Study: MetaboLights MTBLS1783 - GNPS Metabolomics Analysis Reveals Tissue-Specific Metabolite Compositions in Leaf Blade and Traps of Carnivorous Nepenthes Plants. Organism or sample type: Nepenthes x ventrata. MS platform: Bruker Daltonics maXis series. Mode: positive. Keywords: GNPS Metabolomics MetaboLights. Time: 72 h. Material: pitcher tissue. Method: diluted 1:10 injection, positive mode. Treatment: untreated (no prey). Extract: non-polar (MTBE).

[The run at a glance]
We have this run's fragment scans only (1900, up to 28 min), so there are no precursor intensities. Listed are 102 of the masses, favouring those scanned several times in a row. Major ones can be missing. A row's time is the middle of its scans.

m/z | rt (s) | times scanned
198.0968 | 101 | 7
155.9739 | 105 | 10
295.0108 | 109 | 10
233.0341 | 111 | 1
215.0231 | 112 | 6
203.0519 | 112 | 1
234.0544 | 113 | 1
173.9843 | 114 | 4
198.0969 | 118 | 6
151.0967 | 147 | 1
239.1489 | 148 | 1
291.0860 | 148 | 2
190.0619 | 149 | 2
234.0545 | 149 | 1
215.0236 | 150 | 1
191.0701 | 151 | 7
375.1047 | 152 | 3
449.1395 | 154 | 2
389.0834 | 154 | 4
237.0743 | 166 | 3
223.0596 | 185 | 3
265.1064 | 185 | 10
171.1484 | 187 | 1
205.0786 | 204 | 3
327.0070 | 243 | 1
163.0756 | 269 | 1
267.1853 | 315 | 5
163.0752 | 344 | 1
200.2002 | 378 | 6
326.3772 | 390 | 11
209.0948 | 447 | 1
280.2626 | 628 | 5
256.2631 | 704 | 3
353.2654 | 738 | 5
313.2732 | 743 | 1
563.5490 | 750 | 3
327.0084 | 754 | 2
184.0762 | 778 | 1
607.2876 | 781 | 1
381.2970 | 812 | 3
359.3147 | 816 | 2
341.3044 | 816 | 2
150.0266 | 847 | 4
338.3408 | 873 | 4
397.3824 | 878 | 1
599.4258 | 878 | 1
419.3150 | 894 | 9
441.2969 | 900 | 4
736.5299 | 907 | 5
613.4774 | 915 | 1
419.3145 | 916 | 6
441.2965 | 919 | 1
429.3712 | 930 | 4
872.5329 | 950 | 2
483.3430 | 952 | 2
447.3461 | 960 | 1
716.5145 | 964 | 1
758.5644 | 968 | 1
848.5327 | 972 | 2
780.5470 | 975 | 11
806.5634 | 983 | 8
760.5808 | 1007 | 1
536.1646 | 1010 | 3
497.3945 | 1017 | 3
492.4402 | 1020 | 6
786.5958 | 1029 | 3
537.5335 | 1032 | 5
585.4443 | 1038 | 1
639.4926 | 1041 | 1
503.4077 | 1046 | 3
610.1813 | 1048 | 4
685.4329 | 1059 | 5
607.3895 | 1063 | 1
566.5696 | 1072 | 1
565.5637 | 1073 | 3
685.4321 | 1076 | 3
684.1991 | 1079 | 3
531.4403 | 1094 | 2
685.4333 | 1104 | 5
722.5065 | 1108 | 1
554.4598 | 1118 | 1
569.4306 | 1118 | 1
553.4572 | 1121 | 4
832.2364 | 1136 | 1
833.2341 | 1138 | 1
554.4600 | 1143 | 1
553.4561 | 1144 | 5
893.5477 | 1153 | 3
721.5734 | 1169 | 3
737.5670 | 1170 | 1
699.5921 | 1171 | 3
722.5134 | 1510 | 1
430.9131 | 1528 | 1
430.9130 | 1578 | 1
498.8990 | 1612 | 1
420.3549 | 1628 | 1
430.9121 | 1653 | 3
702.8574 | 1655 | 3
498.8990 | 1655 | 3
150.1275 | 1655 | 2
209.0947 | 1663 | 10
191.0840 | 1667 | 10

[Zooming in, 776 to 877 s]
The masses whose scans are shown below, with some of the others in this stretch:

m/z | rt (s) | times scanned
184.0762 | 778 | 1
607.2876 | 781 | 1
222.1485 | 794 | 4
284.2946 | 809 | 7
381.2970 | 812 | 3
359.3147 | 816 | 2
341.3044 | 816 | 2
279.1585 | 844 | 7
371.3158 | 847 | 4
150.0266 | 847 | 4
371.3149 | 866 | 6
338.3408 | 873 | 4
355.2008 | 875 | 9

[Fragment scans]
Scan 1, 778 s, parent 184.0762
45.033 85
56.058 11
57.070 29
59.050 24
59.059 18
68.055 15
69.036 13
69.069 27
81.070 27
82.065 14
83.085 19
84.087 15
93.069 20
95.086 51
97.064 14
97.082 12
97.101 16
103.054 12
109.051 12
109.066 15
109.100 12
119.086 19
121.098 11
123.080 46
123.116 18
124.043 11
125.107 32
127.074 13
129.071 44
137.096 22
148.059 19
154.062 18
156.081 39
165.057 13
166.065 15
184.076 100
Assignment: Losses from the precursor: H2O to 166.065, CO to 156.081. Small ions: 156.081 C11H10N+, 129.071 C10H9+, 119.086 C9H11+, 103.054 C8H7+, 59.050 C3H7O+, 45.033 C2H5O+.

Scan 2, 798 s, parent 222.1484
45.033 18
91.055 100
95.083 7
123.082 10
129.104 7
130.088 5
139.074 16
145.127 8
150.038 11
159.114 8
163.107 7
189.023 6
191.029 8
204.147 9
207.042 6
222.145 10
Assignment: Composition C13H20NO2+; not identified further.
Assigned peaks:
  m/z 45.033 C2H5O+
  m/z 91.055 C7H7+
  m/z 139.074 C8H11O2+ (loss of C5H9N)

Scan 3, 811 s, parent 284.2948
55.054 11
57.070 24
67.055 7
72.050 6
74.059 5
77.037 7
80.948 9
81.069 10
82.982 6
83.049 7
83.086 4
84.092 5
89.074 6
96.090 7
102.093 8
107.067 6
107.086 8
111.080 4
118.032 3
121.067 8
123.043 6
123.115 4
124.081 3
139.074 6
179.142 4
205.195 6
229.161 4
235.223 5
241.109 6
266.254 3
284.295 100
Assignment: Likely formula C18H37NO ([M+H]+, ion C18H38NO+).

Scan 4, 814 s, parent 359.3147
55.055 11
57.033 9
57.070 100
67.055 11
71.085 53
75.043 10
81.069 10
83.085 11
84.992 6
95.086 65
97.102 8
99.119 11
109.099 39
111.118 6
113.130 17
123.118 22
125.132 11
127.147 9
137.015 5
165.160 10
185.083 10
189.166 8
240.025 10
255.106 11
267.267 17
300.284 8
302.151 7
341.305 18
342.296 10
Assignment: Tentative: MG 18:0 (C21H42O4, [M+H]+). Compound class: monoacylglycerol.
Assigned peaks:
  m/z 55.055 C4H7+
  m/z 57.033 C3H5O+
  m/z 57.070 C4H9+
  m/z 67.055 C5H7+
  m/z 71.085 C5H11+
  m/z 75.043 C3H7O2+
  m/z 81.069 C6H9+
  m/z 83.085 C6H11+
  m/z 95.086 C7H11+
  m/z 97.102 C7H13+
  m/z 111.118 C8H15+
  m/z 341.305 C21H41O3+ (loss of H2O)

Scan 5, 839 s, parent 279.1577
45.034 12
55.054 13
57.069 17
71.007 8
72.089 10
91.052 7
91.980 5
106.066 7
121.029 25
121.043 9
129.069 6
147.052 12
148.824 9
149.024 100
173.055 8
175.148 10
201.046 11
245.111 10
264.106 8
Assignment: Likely formula C16H22O4 ([M+H]+, ion C16H23O4+). Class: Benzene and substituted derivatives.
Assigned peaks:
  m/z 45.034 C2H5O+
  m/z 55.054 C4H7+
  m/z 57.069 C4H9+
  m/z 121.029 C7H5O2+
  m/z 129.069 C10H9+
  m/z 149.024 C8H5O3+
  m/z 175.148 C13H19+
Structure candidates for C16H22O4 [M+H]+, most likely first:
  0.19 Dibutyl phthalate, CCCCOC(=O)c1ccccc1C(=O)OCCCC
  0.06 Diisobutyl phthalate, CC(C)COC(=O)c1ccccc1C(=O)OCC(C)C
  0.04 Octyl hydrogen phthalate, CCCCCCCCOC(=O)c1ccccc1C(=O)O
  0.03 Butyl isobutyl phthalate, CCCCOC(=O)c1ccccc1C(=O)OCC(C)C
  0.68 other

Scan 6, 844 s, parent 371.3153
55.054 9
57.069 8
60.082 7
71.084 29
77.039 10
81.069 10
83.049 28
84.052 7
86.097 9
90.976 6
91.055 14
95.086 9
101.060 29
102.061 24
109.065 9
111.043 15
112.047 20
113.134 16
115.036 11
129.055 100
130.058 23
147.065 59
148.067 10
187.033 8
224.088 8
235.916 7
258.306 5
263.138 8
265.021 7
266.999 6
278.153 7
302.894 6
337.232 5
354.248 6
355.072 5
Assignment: Likely formula C22H42O4 ([M+H]+, ion C22H43O4+). Class: Fatty Acyls.
Assigned peaks:
  m/z 55.054 C4H7+
  m/z 57.069 C4H9+
  m/z 71.084 C5H11+
  m/z 77.039 C6H5+
  m/z 81.069 C6H9+
  m/z 83.049 C5H7O+
  m/z 91.055 C7H7+
  m/z 95.086 C7H11+
  m/z 101.060 C5H9O2+
  m/z 109.065 C7H9O+
  m/z 113.134 C8H17+
  m/z 129.055 C6H9O3+
  m/z 147.065 C6H11O4+
Structure candidates for C22H42O4 [M+H]+, most likely first:
  0.46 Di(2-ethylhexyl) adipate, CCCCC(CC)COC(=O)CCCCC(=O)OCC(CC)CCCC
  0.10 bis(2,2,4-trimethylpentyl) hexanedioate, CC(C)CC(C)(C)COC(=O)CCCCC(=O)OCC(C)(C)CC(C)C
  0.05 dioctan-2-yl hexanedioate, CCCCCCC(C)OC(=O)CCCCC(=O)OC(C)CCCCCC
  0.04 Dioctyl adipate, CCCCCCCCOC(=O)CCCCC(=O)OCCCCCCCC
  0.03 CC(COC(=O)CCCCC(=O)OCC(C)CC(C)(C)C)CC(C)(C)C (in silico)
  0.32 other

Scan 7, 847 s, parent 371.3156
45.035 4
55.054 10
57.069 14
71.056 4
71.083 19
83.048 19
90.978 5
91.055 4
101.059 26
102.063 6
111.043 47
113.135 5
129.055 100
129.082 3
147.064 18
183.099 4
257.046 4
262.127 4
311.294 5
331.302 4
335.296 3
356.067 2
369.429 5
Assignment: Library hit: Di(2-ethylhexyl) adipate; C22H42O4; [M+H]+; CCCCC(CC)COC(=O)CCCCC(=O)OCC(CC)CCCC. Belongs to Fatty Acyls.
Assigned peaks:
  m/z 55.054 C4H7+
  m/z 57.069 C4H9+
  m/z 101.059 C5H9O2+
  m/z 111.043 C6H7O2+
  m/z 129.055 C6H9O3+
  m/z 147.064 C6H11O4+

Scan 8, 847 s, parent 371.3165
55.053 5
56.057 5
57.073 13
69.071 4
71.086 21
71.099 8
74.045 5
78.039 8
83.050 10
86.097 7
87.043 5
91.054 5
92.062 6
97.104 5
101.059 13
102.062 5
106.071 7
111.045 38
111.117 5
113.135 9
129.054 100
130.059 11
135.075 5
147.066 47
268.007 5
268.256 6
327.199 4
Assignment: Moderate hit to Di(2-ethylhexyl) adipate, CCCCC(CC)COC(=O)CCCCC(=O)OCC(CC)CCCC; C22H42O4 as [M+H]+. The formula is firmer than the structure. Compound class: Fatty Acyls.
Assigned peaks:
  m/z 55.053 C4H7+
  m/z 71.086 C5H11+
  m/z 83.050 C5H7O+
  m/z 101.059 C5H9O2+
  m/z 111.045 C6H7O2+
  m/z 129.054 C6H9O3+
  m/z 147.066 C6H11O4+

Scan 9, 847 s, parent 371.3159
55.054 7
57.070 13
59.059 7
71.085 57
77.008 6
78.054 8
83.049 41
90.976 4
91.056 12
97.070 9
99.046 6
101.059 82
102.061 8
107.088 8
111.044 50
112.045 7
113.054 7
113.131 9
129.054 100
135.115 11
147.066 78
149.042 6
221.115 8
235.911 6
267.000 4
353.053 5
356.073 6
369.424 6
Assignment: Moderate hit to Di(2-ethylhexyl) adipate, CCCCC(CC)COC(=O)CCCCC(=O)OCC(CC)CCCC; C22H42O4 as [M+H]+. The formula is firmer than the structure. Belongs to Lipids and lipid-like molecules / Fatty Acyls.
Assigned peaks:
  m/z 55.054 C4H7+
  m/z 57.070 C4H9+
  m/z 71.085 C5H11+
  m/z 83.049 C5H7O+
  m/z 101.059 C5H9O2+
  m/z 111.044 C6H7O2+
  m/z 129.054 C6H9O3+
  m/z 147.066 C6H11O4+

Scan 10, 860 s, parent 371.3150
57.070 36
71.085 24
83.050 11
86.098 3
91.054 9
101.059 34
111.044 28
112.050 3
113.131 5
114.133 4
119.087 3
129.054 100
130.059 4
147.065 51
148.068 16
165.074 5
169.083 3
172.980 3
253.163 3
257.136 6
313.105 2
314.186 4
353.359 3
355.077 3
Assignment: C22H42O4, [M+H]+: Di(2-ethylhexyl) adipate or an isomer (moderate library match). CCCCC(CC)COC(=O)CCCCC(=O)OCC(CC)CCCC. Compound class: Lipids and lipid-like molecules > Fatty Acyls.
Assigned peaks:
  m/z 57.070 C4H9+
  m/z 71.085 C5H11+
  m/z 83.050 C5H7O+
  m/z 101.059 C5H9O2+
  m/z 111.044 C6H7O2+
  m/z 129.054 C6H9O3+
  m/z 147.065 C6H11O4+

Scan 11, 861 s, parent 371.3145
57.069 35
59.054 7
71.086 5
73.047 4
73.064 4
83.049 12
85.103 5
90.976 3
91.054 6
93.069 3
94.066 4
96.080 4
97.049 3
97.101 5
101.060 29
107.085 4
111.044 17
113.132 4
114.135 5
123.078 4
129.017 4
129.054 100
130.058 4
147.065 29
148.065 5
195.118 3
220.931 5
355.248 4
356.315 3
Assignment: Formula C22H42O4, ion [M+H]+. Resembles Di(2-ethylhexyl) adipate (O(CC(CC)CCCC)C(=O)CCCCC(=O)OCC(CC)CCCC) but not peak for peak; possibly an isomer. Class: Fatty Acyls.
Assigned peaks:
  m/z 57.069 C4H9+
  m/z 71.086 C5H11+
  m/z 83.049 C5H7O+
  m/z 101.060 C5H9O2+
  m/z 111.044 C6H7O2+
  m/z 129.054 C6H9O3+
  m/z 147.065 C6H11O4+

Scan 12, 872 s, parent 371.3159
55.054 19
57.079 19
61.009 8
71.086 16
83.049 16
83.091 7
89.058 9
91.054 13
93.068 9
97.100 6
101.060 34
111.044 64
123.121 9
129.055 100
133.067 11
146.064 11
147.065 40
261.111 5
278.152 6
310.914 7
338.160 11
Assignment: Level 3: C22H42O4 | [M+H]+ | Di(2-ethylhexyl) adipate or isomer | CCCCC(CC)COC(=O)CCCCC(=O)OCC(CC)CCCC. Class: Fatty Acyls.
Assigned peaks:
  m/z 55.054 C4H7+
  m/z 71.086 C5H11+
  m/z 83.049 C5H7O+
  m/z 101.060 C5H9O2+
  m/z 111.044 C6H7O2+
  m/z 129.055 C6H9O3+
  m/z 147.065 C6H11O4+

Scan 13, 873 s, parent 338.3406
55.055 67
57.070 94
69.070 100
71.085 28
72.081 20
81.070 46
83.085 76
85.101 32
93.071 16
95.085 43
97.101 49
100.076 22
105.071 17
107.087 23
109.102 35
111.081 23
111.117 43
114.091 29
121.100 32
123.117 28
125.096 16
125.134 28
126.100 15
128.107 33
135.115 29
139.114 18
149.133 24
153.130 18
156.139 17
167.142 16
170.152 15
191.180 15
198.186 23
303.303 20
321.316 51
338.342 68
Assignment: Lipid FA 22:1 amide (C22H43NO, [M+H]+); chains and positions are not fixed.
Assigned peaks:
  m/z 55.055 C4H7+
  m/z 57.070 C4H9+
  m/z 69.070 C5H9+
  m/z 71.085 C5H11+
  m/z 72.081 C4H10N+
  m/z 81.070 C6H9+
  m/z 83.085 C6H11+
  m/z 85.101 C6H13+
  m/z 95.085 C7H11+
  m/z 97.101 C7H13+
  m/z 100.076 C5H10NO+
  m/z 105.071 C8H9+
  m/z 109.102 C8H13+
  m/z 111.081 C7H11O+
  m/z 111.117 C8H15+
  m/z 114.091 C6H12NO+
  m/z 121.100 C9H13+
  m/z 123.117 C9H15+
  m/z 125.096 C8H13O+
  m/z 128.107 C7H14NO+
  m/z 149.133 C11H17+
  m/z 156.139 C9H18NO+
  m/z 170.152 C10H20NO+
  m/z 198.186 C12H24NO+
  m/z 303.303 C22H39+ (loss of H2O + NH3)
  m/z 321.316 C22H41O+ (loss of NH3)
  m/z 338.342 precursor

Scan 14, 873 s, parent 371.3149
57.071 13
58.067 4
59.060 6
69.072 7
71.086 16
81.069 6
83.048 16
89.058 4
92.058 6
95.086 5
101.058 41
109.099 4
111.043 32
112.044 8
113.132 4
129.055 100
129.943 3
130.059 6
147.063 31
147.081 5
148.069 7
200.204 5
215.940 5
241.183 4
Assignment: C22H42O4, [M+H]+: Di(2-ethylhexyl) adipate or an isomer (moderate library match). CCCCC(CC)COC(=O)CCCCC(=O)OCC(CC)CCCC. Class: Lipids and lipid-like molecules / Fatty Acyls.
Assigned peaks:
  m/z 57.071 C4H9+
  m/z 71.086 C5H11+
  m/z 83.048 C5H7O+
  m/z 101.058 C5H9O2+
  m/z 111.043 C6H7O2+
  m/z 129.055 C6H9O3+

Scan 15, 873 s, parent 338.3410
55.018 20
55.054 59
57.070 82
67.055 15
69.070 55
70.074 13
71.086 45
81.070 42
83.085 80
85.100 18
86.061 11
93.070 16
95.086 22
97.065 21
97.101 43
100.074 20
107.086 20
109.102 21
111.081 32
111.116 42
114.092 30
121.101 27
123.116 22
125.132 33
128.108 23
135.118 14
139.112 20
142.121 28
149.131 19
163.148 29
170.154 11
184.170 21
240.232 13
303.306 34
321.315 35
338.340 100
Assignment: Likely formula C22H43NO ([M+H]+, ion C22H44NO+). Class: Fatty Acyls.
Assigned peaks:
  m/z 55.018 C3H3O+
  m/z 55.054 C4H7+
  m/z 57.070 C4H9+
  m/z 67.055 C5H7+
  m/z 69.070 C5H9+
  m/z 71.086 C5H11+
  m/z 81.070 C6H9+
  m/z 83.085 C6H11+
  m/z 85.100 C6H13+
  m/z 86.061 C4H8NO+
  m/z 93.070 C7H9+
  m/z 95.086 C7H11+
  m/z 97.065 C6H9O+
  m/z 97.101 C7H13+
  m/z 100.074 C5H10NO+
  m/z 107.086 C8H11+
  m/z 109.102 C8H13+
  m/z 111.081 C7H11O+
  m/z 111.116 C8H15+
  m/z 114.092 C6H12NO+
  m/z 121.101 C9H13+
  m/z 123.116 C9H15+
  m/z 125.132 C9H17+
  m/z 128.108 C7H14NO+
  m/z 135.118 C10H15+
  m/z 139.112 C9H15O+
  m/z 142.121 C8H16NO+
  m/z 149.131 C11H17+
  m/z 163.148 C12H19+
  m/z 170.154 C10H20NO+
  m/z 184.170 C11H22NO+
  m/z 240.232 C15H30NO+ (loss of C7H14)
  m/z 303.306 C22H39+ (loss of H2O + NH3)
  m/z 321.315 C22H41O+ (loss of NH3)
  m/z 338.340 precursor

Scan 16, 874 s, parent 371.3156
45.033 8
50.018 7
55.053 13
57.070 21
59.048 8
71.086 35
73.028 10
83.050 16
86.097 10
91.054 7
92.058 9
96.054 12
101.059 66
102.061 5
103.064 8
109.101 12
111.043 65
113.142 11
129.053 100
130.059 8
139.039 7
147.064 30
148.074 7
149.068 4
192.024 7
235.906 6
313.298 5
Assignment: Tentative: Di(2-ethylhexyl) adipate (C22H42O4, [M+H]+), CCCCC(CC)COC(=O)CCCCC(=O)OCC(CC)CCCC, or a close isomer. Class: Fatty Acyls.
Assigned peaks:
  m/z 55.053 C4H7+
  m/z 57.070 C4H9+
  m/z 71.086 C5H11+
  m/z 83.050 C5H7O+
  m/z 101.059 C5H9O2+
  m/z 111.043 C6H7O2+
  m/z 129.053 C6H9O3+

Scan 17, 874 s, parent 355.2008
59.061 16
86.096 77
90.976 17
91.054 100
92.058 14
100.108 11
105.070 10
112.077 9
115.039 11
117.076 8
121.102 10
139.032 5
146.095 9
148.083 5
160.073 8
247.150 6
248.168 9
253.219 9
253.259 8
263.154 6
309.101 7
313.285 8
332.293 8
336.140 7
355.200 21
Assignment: Composition C21H27N2O3+; not identified further.
Assigned peaks:
  m/z 59.061 C2H7N2+
  m/z 86.096 C5H12N+
  m/z 91.054 C7H7+
  m/z 105.070 C8H9+
  m/z 115.039 C5H7O3+
  m/z 121.102 C9H13+
  m/z 263.154 C18H19N2+ (loss of C3H8O3)
  m/z 355.200 precursor

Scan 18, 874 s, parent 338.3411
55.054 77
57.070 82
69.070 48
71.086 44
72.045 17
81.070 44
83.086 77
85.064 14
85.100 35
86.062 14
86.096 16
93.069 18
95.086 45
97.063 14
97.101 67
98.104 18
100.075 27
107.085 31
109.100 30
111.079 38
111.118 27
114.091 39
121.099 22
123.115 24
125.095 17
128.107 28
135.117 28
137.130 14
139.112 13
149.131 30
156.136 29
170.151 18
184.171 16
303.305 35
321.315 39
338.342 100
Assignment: [M+H]+ of FA 22:1 amide, C22H43NO; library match, given at the level the spectrum supports. Class: fatty acid amide.
Assigned peaks:
  m/z 55.054 C4H7+
  m/z 57.070 C4H9+
  m/z 69.070 C5H9+
  m/z 71.086 C5H11+
  m/z 81.070 C6H9+
  m/z 83.086 C6H11+
  m/z 85.100 C6H13+
  m/z 93.069 C7H9+
  m/z 95.086 C7H11+
  m/z 97.063 C6H9O+
  m/z 97.101 C7H13+
  m/z 100.075 C5H10NO+
  m/z 107.085 C8H11+
  m/z 109.100 C8H13+
  m/z 114.091 C6H12NO+
  m/z 128.107 C7H14NO+
  m/z 135.117 C10H15+
  m/z 139.112 C9H15O+
  m/z 149.131 C11H17+
  m/z 303.305 C22H39+ (loss of H2O + NH3)
  m/z 321.315 C22H41O+ (loss of NH3)
  m/z 338.342 precursor

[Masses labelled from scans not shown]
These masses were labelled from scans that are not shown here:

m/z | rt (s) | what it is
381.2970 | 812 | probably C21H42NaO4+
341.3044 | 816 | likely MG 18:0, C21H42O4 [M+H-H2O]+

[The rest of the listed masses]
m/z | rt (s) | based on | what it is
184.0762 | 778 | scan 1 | unknown
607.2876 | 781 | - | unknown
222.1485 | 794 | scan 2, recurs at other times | C13H20NO2+ (perhaps background, or a peak's tail)
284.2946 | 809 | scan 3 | probably C18H37NO [M+H]+
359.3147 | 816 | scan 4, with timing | probably [M+H]+ of the molecule that gives 341.3044 (likely MG 18:0)
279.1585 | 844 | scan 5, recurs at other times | probably C16H22O4 [M+H]+ (perhaps background, or a peak's tail)
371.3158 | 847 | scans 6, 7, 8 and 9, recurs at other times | putatively Di(2-ethylhexyl) adipate, C22H42O4 [M+H]+, usually a lab contaminant (perhaps background, or a peak's tail)
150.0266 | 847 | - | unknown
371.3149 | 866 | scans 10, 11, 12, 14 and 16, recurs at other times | tentatively Di(2-ethylhexyl) adipate or an isomer, C22H42O4 [M+H]+, usually a lab contaminant (perhaps background, or a peak's tail)
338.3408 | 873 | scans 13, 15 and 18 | FA 22:1 amide, C22H43NO [M+H]+, usually a lab contaminant
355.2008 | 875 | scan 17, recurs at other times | C21H27N2O3+ (perhaps background, or a peak's tail)

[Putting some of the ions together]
- At 816 s, 2 masses probably come from one molecule, likely MG 18:0 (C21H42O4): 341.3044 [M+H-H2O]+ and 359.3147 [M+H]+.